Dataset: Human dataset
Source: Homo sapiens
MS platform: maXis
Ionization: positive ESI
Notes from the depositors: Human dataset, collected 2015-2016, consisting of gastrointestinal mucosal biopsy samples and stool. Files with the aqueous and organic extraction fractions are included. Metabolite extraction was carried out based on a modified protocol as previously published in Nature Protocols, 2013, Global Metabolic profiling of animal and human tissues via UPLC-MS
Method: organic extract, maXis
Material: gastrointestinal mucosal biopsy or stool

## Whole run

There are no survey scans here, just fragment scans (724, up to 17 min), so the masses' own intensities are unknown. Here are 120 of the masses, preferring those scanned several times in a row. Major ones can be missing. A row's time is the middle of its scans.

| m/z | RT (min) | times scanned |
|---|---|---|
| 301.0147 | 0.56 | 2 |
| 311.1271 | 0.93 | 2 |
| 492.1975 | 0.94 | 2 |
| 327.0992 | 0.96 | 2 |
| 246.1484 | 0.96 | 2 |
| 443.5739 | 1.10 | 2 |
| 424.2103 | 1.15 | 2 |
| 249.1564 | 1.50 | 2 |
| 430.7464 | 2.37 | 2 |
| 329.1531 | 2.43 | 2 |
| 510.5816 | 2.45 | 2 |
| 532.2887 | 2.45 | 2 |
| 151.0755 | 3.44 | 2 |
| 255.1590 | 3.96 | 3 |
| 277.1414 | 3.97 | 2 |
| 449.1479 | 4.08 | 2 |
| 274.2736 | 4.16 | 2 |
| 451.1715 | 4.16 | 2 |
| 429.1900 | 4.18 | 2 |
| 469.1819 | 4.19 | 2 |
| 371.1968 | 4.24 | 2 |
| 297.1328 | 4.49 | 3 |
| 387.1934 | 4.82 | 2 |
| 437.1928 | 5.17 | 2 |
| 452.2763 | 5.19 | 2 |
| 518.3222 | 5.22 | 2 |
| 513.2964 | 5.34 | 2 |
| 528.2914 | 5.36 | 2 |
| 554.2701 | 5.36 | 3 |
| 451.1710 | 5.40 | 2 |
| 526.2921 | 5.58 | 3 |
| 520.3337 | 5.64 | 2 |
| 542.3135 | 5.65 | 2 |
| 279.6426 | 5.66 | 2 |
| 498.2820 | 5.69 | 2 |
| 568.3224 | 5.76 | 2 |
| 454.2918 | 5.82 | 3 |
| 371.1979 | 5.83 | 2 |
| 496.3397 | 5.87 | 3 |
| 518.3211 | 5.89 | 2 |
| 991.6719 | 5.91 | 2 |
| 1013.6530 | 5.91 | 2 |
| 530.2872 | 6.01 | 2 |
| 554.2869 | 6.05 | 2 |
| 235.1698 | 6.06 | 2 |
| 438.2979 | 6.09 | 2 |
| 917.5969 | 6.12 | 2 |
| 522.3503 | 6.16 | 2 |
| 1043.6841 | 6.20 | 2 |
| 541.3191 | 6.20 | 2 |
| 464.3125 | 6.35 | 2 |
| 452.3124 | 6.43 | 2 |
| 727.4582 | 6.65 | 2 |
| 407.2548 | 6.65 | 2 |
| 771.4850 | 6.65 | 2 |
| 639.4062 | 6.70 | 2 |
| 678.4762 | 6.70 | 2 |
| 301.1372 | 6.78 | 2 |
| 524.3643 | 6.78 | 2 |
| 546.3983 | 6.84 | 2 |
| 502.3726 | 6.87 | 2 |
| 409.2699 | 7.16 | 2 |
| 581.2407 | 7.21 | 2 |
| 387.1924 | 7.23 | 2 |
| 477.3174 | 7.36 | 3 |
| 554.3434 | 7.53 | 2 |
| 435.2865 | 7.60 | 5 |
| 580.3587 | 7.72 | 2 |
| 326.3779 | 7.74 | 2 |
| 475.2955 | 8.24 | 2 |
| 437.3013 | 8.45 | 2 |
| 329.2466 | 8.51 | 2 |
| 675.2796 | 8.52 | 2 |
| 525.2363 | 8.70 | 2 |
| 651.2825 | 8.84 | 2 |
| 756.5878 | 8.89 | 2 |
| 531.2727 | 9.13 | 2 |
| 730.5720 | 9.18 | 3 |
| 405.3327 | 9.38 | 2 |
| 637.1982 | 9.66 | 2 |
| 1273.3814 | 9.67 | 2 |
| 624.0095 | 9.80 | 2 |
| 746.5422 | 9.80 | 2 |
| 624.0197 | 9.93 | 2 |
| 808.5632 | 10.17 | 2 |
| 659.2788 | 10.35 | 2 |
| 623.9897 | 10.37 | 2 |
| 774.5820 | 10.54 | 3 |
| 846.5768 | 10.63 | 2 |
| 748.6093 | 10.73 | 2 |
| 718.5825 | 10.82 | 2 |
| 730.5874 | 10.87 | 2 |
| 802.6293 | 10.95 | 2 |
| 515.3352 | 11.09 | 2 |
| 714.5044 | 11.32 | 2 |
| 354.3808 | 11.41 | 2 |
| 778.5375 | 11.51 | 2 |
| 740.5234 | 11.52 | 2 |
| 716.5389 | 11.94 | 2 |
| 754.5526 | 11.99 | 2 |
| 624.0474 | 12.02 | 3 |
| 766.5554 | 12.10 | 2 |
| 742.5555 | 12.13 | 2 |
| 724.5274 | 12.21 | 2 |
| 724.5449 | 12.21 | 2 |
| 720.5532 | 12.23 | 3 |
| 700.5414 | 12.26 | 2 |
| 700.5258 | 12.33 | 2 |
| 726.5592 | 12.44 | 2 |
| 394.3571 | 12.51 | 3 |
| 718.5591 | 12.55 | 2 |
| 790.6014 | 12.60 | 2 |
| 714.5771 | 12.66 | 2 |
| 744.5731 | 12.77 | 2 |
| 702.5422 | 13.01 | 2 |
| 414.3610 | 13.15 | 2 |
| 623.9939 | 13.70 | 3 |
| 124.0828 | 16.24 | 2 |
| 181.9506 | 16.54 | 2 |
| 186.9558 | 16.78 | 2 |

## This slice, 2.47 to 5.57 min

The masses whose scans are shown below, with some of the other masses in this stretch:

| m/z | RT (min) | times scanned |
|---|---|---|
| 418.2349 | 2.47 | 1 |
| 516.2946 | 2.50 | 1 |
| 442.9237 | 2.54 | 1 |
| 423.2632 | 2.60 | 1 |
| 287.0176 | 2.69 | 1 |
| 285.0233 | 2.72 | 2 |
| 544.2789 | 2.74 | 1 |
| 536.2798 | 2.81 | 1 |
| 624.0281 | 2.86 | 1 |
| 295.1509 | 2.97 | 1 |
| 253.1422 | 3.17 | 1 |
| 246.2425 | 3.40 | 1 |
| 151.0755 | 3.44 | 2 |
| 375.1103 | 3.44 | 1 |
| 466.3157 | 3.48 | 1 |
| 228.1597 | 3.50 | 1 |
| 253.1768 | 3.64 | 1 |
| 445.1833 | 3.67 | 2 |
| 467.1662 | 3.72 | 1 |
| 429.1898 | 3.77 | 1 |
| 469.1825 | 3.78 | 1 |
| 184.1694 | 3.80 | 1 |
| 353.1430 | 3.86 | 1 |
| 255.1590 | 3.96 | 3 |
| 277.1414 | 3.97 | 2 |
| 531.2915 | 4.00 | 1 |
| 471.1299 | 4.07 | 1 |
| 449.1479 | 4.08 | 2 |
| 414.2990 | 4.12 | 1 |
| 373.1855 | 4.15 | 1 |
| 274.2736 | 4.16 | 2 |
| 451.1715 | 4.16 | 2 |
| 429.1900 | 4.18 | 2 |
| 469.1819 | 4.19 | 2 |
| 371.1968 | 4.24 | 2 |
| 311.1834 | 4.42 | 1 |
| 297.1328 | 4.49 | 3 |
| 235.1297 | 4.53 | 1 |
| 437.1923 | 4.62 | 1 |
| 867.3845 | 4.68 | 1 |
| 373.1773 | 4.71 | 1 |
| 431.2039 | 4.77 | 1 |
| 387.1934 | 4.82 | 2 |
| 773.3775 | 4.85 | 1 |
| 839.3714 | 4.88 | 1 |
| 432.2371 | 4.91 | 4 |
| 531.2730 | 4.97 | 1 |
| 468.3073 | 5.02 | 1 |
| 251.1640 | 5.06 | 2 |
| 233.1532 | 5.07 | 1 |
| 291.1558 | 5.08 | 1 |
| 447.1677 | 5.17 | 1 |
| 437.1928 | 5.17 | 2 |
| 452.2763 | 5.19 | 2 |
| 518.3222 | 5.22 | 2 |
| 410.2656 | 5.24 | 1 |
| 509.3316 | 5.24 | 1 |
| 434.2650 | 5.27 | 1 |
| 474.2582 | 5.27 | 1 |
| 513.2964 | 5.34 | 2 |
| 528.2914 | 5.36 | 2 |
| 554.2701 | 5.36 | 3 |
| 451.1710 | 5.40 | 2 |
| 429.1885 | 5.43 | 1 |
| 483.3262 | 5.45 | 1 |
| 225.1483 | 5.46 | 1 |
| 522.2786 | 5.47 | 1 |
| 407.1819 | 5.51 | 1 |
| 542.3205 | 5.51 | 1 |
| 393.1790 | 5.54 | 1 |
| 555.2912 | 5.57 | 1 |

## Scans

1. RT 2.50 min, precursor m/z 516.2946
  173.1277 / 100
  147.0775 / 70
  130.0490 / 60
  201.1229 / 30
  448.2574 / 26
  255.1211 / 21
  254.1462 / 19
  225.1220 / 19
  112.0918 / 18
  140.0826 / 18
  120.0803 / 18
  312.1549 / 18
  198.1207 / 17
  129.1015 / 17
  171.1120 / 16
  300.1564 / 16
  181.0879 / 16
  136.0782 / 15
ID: Fragments with one fitting formula: 120.0803 C8H10N+. Commonly read as 120.0803 (phenylalanine immonium), though other structures fit. No formula scored well. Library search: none.

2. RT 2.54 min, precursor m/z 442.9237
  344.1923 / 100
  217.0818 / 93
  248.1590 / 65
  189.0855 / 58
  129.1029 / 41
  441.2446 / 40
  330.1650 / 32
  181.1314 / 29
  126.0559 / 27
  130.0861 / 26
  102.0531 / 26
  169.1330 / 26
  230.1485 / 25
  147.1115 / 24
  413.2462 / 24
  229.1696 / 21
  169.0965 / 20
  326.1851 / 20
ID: Fragments with one fitting formula: 147.1115 C6H15N2O2+, 129.1029 C6H13N2O+, 126.0559 C6H8NO2+. No formula scored well. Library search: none.

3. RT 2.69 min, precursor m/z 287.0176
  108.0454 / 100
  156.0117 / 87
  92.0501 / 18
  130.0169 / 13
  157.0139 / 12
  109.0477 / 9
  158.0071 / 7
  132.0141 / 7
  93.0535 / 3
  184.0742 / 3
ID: Tentatively Sulfachloropyridazine, Nc1ccc(S(=O)(=O)Nc2ccc(Cl)nn2)cc1 (C10H9ClN4O2S, [M+H]+). What was isolated is the M+2 isotope of that ion.

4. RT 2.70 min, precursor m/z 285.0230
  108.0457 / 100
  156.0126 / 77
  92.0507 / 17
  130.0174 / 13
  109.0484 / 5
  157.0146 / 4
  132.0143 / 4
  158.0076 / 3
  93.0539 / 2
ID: Tentatively Sulfachloropyridazine, Nc1ccc(S(=O)(=O)Nc2ccc(Cl)nn2)cc1 (C10H9ClN4O2S, [M+H]+).

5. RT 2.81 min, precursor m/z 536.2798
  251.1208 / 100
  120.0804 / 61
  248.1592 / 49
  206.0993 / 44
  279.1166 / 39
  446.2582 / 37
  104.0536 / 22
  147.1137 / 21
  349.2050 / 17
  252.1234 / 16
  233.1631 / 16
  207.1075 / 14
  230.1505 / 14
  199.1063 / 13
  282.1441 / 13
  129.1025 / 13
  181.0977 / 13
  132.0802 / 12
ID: Fragments with one fitting formula: 132.0802 C9H10N+, 120.0804 C8H10N+. Commonly read as 120.0804 (phenylalanine immonium), though other structures fit. No formula scored well. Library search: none.

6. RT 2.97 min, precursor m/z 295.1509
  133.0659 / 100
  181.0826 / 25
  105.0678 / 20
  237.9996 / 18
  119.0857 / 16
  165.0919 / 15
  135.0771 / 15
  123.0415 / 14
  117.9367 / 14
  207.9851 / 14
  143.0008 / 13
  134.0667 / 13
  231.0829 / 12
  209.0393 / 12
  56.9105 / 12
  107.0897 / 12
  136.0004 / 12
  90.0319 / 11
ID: Fragments with one fitting formula: 119.0857 C9H11+. No formula scored well. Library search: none.

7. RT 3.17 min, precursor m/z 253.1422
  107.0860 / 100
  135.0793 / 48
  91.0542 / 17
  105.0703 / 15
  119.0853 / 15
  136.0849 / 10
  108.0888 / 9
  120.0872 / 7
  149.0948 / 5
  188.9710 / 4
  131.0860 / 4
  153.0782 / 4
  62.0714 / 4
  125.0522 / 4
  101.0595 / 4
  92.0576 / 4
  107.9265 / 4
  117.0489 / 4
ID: Ion formula probably C14H21O4+.
Peak assignments: 91.0542: C7H7+ | 105.0703: C8H9+ | 107.0860: C8H11+ | 119.0853: C9H11+ | 135.0793: C9H11O+ | 149.0948: C10H13O+

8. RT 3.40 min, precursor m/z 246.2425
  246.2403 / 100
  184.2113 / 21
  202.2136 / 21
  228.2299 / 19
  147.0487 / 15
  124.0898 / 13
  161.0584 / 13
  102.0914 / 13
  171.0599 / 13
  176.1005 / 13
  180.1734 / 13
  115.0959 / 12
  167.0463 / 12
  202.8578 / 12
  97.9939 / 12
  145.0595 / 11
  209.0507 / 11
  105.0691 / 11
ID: Ion formula probably C14H32NO2+. Much of the strong signal is not assigned to this ion.

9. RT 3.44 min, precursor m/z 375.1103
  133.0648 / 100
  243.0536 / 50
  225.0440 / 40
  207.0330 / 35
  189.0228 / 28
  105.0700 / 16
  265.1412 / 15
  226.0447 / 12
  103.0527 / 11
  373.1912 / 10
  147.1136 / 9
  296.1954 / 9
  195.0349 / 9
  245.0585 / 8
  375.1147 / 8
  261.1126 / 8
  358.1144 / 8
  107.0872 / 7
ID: Fragments with one fitting formula: 105.0700 C8H9+. No formula scored well. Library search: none.

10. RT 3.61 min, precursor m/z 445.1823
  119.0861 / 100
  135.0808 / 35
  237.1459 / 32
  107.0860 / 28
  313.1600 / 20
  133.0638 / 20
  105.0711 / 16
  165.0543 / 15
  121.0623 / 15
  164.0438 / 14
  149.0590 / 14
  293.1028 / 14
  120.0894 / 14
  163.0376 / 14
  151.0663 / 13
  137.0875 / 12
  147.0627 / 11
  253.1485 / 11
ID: Ion formula probably C24H29O8+. A better scan would help confirm this.
Peak assignments: 107.0860: C8H11+ | 119.0861: C9H11+ | 133.0638: C9H9O+ | 135.0808: C9H11O+ | 149.0590: C9H9O2+ | 163.0376: C9H7O3+ | 165.0543: C9H9O3+ | 293.1028: C15H17O6+ | 313.1600: C23H21O+

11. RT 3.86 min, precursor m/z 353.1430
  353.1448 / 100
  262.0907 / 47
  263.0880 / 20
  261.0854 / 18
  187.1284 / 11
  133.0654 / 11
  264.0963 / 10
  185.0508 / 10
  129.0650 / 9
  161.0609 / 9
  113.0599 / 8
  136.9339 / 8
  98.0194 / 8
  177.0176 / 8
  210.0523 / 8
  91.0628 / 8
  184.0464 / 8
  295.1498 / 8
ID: Ion formula probably C25H22P+. A better scan would help confirm this.

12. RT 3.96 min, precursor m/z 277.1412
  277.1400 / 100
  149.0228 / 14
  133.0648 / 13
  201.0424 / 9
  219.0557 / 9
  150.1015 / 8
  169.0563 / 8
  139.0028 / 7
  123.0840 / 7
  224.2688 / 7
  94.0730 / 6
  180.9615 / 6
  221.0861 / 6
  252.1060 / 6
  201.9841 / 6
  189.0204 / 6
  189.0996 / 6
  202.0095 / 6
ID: Composition C14H22NaO4+; not identified further. This ion alone may not settle the call.

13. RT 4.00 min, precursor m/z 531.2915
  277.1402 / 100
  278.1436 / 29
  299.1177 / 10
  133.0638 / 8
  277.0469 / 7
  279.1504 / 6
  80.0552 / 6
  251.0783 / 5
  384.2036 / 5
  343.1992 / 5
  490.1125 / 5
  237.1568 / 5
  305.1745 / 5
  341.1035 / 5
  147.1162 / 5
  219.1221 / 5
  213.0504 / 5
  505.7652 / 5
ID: Composition C28H44NaO8+; not identified further. A better scan would help confirm this.
Peak assignments: 133.0638: C9H9O+ | 147.1162: C11H15+ | 213.0504: C11H10NaO3+ | 219.1221: C10H19O5+ | 277.1402: C14H22NaO4+ | 305.1745: C18H25O4+

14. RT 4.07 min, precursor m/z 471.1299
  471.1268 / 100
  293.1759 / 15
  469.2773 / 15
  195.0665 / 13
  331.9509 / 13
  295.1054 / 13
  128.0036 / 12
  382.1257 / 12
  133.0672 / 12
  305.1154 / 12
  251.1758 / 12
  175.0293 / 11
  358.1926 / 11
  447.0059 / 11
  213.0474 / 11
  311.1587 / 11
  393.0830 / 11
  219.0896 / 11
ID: Ion formula probably C19H30NaO8P2+. This ion alone may not settle the call.

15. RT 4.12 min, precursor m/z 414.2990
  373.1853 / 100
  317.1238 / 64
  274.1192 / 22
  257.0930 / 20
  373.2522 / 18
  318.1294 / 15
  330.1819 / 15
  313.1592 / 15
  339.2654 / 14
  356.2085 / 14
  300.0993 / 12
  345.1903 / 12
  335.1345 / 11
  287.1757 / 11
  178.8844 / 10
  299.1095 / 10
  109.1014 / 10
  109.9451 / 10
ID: Ion formula probably C26H40NO3+. May be an in-source fragment. Much of the strong signal is not assigned to this ion.

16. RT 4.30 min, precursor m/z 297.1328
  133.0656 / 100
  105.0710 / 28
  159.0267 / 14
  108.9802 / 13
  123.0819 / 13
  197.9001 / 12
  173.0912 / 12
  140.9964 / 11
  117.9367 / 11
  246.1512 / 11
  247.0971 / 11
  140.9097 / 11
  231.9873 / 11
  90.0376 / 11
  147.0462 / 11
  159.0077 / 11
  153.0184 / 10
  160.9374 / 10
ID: Ion formula probably C15H21O6+. Much of the strong signal is not assigned to this ion.

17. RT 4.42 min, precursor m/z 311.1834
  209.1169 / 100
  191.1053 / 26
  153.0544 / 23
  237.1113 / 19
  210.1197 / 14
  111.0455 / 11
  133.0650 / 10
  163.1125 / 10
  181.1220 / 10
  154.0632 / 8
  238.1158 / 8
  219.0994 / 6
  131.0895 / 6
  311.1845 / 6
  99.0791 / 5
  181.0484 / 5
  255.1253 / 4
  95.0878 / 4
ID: Ion C17H27O5+, likely [M+H]+ of C17H26O5; structure open.
Peak assignments: 99.0791: C6H11O+ | 133.0650: C9H9O+ | 153.0544: C8H9O3+ | 163.1125: C11H15O+ | 181.0484: C9H9O4+ | 181.1220: C11H17O2+ | 191.1053: C12H15O2+ | 209.1169: C12H17O3+ | 237.1113: C13H17O4+ | 311.1845: C17H27O5+ (precursor)

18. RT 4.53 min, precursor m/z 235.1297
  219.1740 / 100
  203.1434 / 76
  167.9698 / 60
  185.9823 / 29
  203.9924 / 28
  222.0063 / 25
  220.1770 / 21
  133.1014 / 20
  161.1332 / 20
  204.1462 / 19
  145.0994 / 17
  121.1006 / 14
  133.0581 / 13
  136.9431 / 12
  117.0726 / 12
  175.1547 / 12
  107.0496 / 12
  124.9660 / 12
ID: Fragments with one fitting formula: 121.1006 C9H13+. No formula scored well. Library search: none.

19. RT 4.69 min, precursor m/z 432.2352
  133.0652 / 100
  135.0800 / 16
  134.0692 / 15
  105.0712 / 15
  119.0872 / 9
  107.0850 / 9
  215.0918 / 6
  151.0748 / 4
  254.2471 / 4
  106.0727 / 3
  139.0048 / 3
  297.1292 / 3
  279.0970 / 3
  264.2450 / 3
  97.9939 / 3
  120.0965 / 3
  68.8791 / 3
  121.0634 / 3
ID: Ion C24H34NO6+, likely [M+NH4]+ of C24H30O6; structure open. A better scan would help confirm this.
Candidates for C24H30O6 [M+NH4]+, with the chance of each: Dimethyldibenzylidene sorbitol, Cc1ccc(C2OC3COC(c4ccc(C)c(C)c4)OC3C(C(O)CO)O2)cc1C: 0.18 | Cc1ccc(C2OCC(C(O)C(O)C3COC(c4ccc(C)c(C)c4)O3)O2)cc1C: 0.06 | CCc1ccc(C2OC3COC(c4ccc(CC)cc4)OC3C(C(O)CO)O2)cc1: 0.05 | Cc1cc(C)cc(C2OC3COC(c4cc(C)cc(C)c4)OC3C(C(O)CO)O2)c1: 0.04 | something else: 0.67
Peak assignments: 107.0850: C8H11+ | 133.0652: C9H9O+ | 135.0800: C9H11O+ | 151.0748: C9H11O2+ | 215.0918: C10H15O5+

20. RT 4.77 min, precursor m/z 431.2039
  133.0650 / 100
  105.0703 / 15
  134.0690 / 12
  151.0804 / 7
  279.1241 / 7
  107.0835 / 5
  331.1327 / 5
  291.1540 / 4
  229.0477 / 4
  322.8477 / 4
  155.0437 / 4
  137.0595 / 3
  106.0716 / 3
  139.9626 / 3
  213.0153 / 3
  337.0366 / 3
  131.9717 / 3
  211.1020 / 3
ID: Ion formula probably C24H31O7+. A better scan would help confirm this.
Peak assignments: 105.0703: C8H9+ | 133.0650: C9H9O+ | 279.1241: C15H19O5+ | 331.1327: C22H19O3+

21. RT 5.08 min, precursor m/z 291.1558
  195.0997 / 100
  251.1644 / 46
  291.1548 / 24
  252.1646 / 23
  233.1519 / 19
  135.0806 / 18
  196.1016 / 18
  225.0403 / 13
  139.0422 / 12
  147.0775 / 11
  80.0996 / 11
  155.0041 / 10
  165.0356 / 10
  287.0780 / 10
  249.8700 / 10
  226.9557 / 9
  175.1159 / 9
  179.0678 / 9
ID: Ion formula probably C15H24NaO4+. A better scan would help confirm this.
Peak assignments: 135.0806: C9H11O+ | 147.0775: C8H12NaO+ | 179.0678: C8H12NaO3+ | 251.1644: C15H23O3+ | 291.1548: C15H24NaO4+ (precursor)

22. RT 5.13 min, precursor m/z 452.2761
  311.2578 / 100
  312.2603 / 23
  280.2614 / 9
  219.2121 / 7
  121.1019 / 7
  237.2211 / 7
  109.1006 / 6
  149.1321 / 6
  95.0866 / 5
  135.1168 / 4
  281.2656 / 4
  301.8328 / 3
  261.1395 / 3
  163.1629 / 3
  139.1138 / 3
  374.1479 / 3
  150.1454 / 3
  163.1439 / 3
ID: Lipid: LPE 16:1 (C21H42NO7P, [M+H]+). The chain is known only by its carbons and double bonds.
Peak assignments: 95.0866: C7H11+ | 109.1006: C8H13+ | 121.1019: C9H13+ | 135.1168: C10H15+ | 149.1321: C11H17+ | 219.2121: C16H27+ | 237.2211: C16H29O+ | 280.2614: C18H34NO+ | 311.2578: C19H35O3+

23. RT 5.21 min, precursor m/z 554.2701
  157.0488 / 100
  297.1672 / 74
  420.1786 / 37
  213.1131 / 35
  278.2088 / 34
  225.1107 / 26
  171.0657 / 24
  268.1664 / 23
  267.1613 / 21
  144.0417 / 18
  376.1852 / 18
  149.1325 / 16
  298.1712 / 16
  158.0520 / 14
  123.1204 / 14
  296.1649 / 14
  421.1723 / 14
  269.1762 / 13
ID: Fragments with one fitting formula: 149.1325 C11H17+. No formula scored well. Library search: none.

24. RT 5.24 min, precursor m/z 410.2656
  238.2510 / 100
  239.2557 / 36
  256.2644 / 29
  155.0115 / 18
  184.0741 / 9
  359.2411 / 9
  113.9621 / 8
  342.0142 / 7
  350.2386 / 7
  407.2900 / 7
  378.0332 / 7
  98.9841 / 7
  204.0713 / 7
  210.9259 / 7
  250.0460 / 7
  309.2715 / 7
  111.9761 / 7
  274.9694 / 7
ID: Probably LPE O-14:1, C19H40NO6P, as [M+H]+.
Peak assignments: 98.9841: H4O4P+ | 238.2510: C16H32N+ | 256.2644: C16H34NO+

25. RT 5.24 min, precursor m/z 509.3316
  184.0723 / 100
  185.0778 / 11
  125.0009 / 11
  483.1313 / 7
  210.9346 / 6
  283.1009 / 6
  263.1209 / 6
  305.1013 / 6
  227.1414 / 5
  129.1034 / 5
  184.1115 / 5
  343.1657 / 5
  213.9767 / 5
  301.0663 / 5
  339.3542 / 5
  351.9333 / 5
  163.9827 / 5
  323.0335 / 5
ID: Ion formula probably C24H50N2O7P+. A better scan would help confirm this.
Candidates for C24H49N2O7P [M+H]+, with the chance of each: CCCCCCCCCCCCCCCC(=O)NC(COP(=O)([O-])OCC[N+](C)(C)C)C(=O)O: 0.25 | something else: 0.75
Peak assignments: 184.0723: C5H15NO4P+ | 184.1115: C13H14N+

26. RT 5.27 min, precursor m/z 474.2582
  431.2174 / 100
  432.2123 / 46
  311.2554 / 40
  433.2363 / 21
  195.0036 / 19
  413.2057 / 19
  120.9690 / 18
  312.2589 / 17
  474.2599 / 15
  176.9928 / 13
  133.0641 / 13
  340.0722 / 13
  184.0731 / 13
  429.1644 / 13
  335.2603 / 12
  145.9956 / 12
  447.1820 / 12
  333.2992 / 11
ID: Comes out with scan 22, and the two masses fit one molecule, C21H42NO7P, as [M+H]+ there and [M+Na]+ here. The ion is then C21H42NNaO7P+.
Peak assignments: 120.9690: C2H2O4P+ | 133.0641: C9H9O+ | 176.9928: C3H7NaO5P+ | 333.2992: C19H41O4+ | 413.2057: C19H35NaO6P+ | 431.2174: C19H37NaO7P+ | 432.2123: C18H36NNaO7P+ | 433.2363: C21H38O7P+ | 474.2599: C21H42NNaO7P+ (precursor)

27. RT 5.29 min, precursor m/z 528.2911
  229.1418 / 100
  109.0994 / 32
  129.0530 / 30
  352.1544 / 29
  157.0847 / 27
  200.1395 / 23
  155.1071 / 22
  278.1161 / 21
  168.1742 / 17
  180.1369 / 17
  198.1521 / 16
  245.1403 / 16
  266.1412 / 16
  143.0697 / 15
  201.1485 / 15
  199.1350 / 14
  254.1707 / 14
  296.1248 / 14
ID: Fragments with one fitting formula: 168.1742 C11H22N+, 155.1071 C9H15O2+. No formula scored well. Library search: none.

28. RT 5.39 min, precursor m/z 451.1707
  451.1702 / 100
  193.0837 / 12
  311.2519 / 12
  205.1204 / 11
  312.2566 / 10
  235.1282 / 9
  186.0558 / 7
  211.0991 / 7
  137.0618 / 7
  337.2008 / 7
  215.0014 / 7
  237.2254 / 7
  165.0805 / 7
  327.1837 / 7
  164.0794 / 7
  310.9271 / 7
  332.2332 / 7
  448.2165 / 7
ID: Ion formula probably C24H28NaO7+. This ion alone may not settle the call.

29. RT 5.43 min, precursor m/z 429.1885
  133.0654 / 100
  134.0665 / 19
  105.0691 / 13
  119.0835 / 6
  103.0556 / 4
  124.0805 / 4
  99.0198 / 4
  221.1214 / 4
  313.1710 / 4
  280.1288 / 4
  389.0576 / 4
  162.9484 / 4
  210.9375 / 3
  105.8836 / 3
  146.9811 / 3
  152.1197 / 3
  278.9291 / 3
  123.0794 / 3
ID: Ion formula probably C24H29O7+. A better scan would help confirm this.
Peak assignments: 105.0691: C8H9+ | 133.0654: C9H9O+

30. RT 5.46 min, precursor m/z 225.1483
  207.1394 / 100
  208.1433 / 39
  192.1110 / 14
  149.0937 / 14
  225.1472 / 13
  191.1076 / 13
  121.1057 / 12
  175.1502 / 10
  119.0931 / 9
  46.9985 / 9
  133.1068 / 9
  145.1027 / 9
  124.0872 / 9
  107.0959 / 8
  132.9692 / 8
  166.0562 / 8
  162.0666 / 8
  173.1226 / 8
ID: Composition C13H21O3+; not identified further. A better scan would help confirm this.

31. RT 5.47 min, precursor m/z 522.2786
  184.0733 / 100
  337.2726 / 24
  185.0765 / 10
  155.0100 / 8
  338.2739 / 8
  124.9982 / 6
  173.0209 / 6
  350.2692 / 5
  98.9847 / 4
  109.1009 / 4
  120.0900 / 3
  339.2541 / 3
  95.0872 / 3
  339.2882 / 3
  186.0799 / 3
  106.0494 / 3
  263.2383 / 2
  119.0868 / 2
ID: A weak lead: LPS 18:2, C24H44NO9P, [M+H]+.
Peak assignments: 155.0100: C3H8O5P+ | 173.0209: C3H10O6P+ | 184.0733: C5H15NO4P+ | 337.2726: C21H37O3+ | 350.2692: C21H36NO3+

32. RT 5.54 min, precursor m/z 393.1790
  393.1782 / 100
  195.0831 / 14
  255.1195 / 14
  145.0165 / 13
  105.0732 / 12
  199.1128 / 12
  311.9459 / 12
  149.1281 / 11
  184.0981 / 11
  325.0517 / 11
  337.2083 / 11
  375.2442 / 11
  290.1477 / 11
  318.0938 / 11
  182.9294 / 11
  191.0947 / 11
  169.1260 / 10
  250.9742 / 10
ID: Ion formula probably C21H26N2NaO4+. This ion alone may not settle the call.

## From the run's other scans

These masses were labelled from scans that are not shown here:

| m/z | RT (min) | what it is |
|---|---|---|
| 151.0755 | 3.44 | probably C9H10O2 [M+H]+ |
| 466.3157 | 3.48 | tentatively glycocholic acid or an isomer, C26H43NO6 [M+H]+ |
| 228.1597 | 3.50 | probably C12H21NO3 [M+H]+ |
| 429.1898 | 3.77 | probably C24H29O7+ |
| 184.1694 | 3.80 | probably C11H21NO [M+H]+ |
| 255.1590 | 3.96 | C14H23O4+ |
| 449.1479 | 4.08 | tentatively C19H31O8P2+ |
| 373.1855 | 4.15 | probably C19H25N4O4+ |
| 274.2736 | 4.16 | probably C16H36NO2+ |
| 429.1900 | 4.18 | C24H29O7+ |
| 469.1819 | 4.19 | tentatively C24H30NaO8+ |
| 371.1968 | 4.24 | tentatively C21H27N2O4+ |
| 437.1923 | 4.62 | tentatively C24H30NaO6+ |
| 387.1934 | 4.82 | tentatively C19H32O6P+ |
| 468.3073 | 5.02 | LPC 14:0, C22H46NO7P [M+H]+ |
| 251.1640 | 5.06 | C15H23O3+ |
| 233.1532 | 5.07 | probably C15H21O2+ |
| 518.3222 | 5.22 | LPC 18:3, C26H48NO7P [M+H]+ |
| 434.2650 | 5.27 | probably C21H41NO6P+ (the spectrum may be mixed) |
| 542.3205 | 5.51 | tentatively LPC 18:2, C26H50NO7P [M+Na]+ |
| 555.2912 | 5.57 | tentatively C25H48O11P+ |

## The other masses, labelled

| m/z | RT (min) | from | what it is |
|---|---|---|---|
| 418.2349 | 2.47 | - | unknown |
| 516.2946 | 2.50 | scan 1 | unknown |
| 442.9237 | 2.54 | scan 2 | unknown |
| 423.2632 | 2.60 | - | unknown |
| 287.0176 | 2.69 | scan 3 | perhaps an isotope peak of C10H10ClN4O2S+ |
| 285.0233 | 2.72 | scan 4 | tentatively Sulfachloropyridazine, C10H9ClN4O2S [M+H]+, often an added standard |
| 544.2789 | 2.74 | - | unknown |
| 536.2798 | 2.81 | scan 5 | unknown |
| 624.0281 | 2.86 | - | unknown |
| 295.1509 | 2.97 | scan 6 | unknown |
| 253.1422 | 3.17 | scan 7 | tentatively C14H21O4+ |
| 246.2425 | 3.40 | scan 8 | tentatively C14H32NO2+ (the spectrum may be mixed) |
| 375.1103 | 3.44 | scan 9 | unknown |
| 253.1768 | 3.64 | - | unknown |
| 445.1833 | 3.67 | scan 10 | tentatively C24H29O8+ |
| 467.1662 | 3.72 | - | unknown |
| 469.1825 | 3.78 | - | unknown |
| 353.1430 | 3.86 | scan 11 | tentatively C25H22P+ |
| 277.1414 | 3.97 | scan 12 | probably C14H22NaO4+ |
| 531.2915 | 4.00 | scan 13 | probably C28H44NaO8+ |
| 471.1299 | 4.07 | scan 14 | tentatively C19H30NaO8P2+ |
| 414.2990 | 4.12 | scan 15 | tentatively C26H40NO3+ (the spectrum may be mixed) |
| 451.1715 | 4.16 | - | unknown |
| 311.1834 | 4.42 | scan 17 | probably C17H26O5 [M+H]+ |
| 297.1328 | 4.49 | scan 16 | tentatively C15H21O6+ (the spectrum may be mixed) |
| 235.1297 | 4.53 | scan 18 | unknown |
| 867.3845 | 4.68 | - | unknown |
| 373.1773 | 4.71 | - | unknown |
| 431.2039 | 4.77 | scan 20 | tentatively C24H31O7+ |
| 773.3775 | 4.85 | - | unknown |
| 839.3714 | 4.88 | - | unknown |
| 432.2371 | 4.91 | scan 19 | probably C24H30O6 [M+NH4]+ |
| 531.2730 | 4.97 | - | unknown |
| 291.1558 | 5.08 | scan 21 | tentatively C15H24NaO4+ |
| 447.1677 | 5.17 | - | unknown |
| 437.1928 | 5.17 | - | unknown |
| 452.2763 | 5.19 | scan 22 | LPE 16:1, C21H42NO7P [M+H]+ |
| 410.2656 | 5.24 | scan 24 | likely LPE O-14:1, C19H40NO6P [M+H]+ |
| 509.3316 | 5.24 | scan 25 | tentatively C24H50N2O7P+ |
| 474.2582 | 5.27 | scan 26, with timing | probably [M+Na]+ of the molecule that gives 452.2763 (LPE 16:1) |
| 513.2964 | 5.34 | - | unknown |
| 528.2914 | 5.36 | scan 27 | unknown |
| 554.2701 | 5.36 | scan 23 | unknown |
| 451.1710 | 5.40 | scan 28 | tentatively C24H28NaO7+ |
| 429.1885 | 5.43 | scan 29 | tentatively C24H29O7+ |
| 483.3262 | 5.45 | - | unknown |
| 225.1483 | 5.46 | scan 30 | probably C13H21O3+ |
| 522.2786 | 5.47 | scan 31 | tentatively LPS 18:2, C24H44NO9P [M+H]+ |
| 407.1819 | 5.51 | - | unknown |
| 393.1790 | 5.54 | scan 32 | tentatively C21H26N2NaO4+ |

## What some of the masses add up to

- At 5.19 min, 2 masses probably come from one molecule, LPE 16:1 (C21H42NO7P): 452.2763 [M+H]+ and 474.2582 [M+Na]+.